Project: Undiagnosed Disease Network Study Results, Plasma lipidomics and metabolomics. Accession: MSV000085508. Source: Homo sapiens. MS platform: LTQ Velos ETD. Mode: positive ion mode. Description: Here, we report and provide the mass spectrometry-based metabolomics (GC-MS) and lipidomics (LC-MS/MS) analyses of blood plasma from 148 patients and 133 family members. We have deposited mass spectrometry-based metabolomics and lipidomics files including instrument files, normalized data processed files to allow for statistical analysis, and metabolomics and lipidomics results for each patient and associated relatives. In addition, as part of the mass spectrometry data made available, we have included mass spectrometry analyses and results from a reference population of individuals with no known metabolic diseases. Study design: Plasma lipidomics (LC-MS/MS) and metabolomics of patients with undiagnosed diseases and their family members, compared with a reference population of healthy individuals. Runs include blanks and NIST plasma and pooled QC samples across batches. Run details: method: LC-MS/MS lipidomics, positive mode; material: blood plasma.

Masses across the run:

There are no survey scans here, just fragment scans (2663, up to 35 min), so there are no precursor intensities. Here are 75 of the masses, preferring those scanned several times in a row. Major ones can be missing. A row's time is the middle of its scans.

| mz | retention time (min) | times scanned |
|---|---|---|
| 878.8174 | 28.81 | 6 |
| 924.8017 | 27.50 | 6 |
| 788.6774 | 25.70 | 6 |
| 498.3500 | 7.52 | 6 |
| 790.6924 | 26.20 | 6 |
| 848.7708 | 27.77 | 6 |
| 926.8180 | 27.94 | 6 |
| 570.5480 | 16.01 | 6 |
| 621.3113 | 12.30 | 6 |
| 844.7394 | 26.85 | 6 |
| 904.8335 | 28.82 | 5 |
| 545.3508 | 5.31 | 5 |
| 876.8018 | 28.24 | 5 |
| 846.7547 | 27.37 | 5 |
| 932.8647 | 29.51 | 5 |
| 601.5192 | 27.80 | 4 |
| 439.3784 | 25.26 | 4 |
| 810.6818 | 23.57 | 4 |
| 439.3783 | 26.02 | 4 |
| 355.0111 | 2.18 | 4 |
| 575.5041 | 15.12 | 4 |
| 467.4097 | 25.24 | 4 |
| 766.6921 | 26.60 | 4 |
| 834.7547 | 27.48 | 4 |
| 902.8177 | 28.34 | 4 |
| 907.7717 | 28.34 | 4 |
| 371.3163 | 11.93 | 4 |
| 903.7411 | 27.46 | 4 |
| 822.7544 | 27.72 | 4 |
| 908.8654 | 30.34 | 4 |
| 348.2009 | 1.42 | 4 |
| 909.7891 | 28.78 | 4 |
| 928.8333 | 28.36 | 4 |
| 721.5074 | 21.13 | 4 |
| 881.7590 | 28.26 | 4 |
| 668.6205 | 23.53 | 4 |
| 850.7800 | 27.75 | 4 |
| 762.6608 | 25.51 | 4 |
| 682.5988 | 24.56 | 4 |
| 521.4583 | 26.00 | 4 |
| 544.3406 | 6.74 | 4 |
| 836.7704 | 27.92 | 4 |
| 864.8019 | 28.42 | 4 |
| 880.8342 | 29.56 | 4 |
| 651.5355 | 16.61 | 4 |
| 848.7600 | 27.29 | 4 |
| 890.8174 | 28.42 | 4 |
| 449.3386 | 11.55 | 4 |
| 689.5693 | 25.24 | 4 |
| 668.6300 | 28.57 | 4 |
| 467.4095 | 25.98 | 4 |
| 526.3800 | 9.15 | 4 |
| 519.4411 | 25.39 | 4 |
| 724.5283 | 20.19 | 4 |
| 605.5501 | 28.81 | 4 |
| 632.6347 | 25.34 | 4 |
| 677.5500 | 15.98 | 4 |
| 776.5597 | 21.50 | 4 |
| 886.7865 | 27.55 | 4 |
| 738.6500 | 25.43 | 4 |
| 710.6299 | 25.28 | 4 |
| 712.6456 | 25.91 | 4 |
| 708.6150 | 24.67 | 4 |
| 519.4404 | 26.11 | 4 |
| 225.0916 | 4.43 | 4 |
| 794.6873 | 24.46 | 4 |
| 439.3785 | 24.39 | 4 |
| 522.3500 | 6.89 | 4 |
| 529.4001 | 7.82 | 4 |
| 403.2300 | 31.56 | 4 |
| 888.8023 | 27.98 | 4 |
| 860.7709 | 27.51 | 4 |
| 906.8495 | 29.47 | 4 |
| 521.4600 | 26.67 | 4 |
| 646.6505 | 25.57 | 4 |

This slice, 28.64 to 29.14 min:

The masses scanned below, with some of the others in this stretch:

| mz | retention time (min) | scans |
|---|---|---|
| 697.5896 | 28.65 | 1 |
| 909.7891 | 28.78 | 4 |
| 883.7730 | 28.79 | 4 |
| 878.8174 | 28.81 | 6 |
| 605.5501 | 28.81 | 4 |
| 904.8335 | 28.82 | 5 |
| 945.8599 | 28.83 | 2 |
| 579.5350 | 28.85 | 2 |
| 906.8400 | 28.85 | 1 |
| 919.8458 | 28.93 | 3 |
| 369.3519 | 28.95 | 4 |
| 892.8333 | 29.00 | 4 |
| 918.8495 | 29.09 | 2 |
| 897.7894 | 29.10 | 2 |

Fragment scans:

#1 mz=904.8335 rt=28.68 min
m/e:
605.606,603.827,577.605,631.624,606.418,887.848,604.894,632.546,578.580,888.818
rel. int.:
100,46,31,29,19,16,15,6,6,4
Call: Ion formula probably C57H110NO6+.

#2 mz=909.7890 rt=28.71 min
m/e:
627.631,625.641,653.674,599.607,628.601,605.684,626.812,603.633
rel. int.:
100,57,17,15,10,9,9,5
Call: Likely formula C57H106O6 ([M+Na]+, ion C57H106NaO6+). A better scan would help confirm this.
Peak formulas, by exact mass:
- 627.631: C40H83O4+

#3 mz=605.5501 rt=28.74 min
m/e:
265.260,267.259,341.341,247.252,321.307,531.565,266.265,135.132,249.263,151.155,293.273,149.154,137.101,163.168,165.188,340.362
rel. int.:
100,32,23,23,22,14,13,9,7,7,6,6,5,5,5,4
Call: Ion formula C39H73O4+; adduct and structure open. A better scan would help confirm this.

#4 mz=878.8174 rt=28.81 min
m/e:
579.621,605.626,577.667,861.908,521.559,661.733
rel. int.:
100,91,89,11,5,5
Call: Ion formula probably C55H108NO6+.
Peak formulas, by exact mass:
- 577.667: C41H85+
- 605.626: C41H81O2+

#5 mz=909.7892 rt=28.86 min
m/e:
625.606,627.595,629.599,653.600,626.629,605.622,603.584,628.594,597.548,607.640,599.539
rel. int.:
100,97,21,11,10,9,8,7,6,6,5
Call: Ion formula C57H106NaO6+; adduct and structure open. A better scan would help confirm this.

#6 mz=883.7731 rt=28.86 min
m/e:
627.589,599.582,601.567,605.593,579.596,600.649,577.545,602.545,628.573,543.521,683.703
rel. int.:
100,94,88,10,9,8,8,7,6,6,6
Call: Ion formula C55H104NaO6+; adduct and structure open. A better scan would help confirm this.

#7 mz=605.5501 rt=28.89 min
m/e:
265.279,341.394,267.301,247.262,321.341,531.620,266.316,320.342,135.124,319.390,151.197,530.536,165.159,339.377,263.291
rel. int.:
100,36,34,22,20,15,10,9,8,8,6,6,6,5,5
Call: Ion formula C39H73O4+; adduct and structure open. A better scan would help confirm this.

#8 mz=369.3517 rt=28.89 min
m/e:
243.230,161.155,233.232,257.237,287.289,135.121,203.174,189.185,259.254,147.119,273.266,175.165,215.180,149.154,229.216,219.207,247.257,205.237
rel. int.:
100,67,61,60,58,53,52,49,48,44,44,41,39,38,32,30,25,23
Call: Ion formula probably C27H45+. A better scan would help confirm this. Some main peaks are unassigned, so the spectrum may be mixed.

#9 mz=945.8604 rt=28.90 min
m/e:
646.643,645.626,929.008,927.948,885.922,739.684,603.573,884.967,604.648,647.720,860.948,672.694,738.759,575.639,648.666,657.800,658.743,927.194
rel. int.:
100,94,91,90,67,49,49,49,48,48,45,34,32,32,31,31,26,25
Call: Ion formula probably C59H113N2O6+. This ion alone may not settle the call.

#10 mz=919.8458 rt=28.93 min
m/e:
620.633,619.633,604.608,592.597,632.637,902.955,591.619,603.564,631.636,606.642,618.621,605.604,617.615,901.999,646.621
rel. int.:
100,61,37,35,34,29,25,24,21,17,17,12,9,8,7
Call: Ion formula probably C57H111N2O6+. This ion alone may not settle the call.

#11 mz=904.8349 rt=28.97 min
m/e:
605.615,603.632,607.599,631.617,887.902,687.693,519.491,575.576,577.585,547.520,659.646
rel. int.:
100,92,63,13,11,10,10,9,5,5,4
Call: This mass peaks at the same time as that of scan 2, and the two masses fit one molecule, C57H106O6, as [M+Na]+ there and [M+NH4]+ here. That would make the ion C57H110NO6+.

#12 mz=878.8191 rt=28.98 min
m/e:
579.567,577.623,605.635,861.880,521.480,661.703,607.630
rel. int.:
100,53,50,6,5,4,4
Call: Ion formula probably C55H108NO6+. A better scan would help confirm this.

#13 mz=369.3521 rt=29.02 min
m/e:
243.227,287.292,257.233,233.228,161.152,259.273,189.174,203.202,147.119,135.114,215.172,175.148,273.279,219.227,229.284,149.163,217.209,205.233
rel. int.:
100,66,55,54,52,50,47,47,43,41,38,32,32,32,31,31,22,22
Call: Ion formula probably C27H45+. A better scan would help confirm this. Some main peaks are unassigned, so the spectrum may be mixed.

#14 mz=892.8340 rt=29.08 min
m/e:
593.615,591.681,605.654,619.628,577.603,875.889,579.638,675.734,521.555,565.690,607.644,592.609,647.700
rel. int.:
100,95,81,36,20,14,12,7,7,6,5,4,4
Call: Ion formula probably C56H110NO6+. A better scan would help confirm this.

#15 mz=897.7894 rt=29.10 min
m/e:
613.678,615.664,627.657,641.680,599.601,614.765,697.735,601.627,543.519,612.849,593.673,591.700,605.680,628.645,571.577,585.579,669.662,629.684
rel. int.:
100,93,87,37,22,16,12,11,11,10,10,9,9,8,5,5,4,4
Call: Ion formula probably C56H106NaO6+. A better scan would help confirm this.

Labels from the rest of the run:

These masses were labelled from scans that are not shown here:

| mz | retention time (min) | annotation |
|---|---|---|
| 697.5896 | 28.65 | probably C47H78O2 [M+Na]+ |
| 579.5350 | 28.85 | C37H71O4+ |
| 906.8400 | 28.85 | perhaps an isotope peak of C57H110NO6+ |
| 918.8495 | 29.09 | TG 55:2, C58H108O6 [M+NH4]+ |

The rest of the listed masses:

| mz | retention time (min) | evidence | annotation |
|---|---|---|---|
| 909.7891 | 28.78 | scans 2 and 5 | probably C57H106O6 [M+Na]+ |
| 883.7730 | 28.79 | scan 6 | probably C55H104NaO6+ |
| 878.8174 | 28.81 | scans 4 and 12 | tentatively C55H108NO6+ |
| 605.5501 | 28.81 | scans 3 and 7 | probably C39H73O4+ |
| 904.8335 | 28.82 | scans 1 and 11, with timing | probably [M+NH4]+ of the molecule that gives 909.7891 (C57H106O6) |
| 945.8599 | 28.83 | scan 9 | tentatively C59H113N2O6+ |
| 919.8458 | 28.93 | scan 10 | tentatively C57H111N2O6+ |
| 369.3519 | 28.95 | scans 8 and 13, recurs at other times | tentatively C27H45+ (the spectrum may be mixed) (perhaps background, or a peak's tail) |
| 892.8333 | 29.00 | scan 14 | tentatively C56H110NO6+ |
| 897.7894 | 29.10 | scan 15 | tentatively C56H106NaO6+ |

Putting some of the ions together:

- At 28.78 min, 2 masses probably come from one molecule, C57H106O6: 909.7891 [M+Na]+ and 904.8335 [M+NH4]+.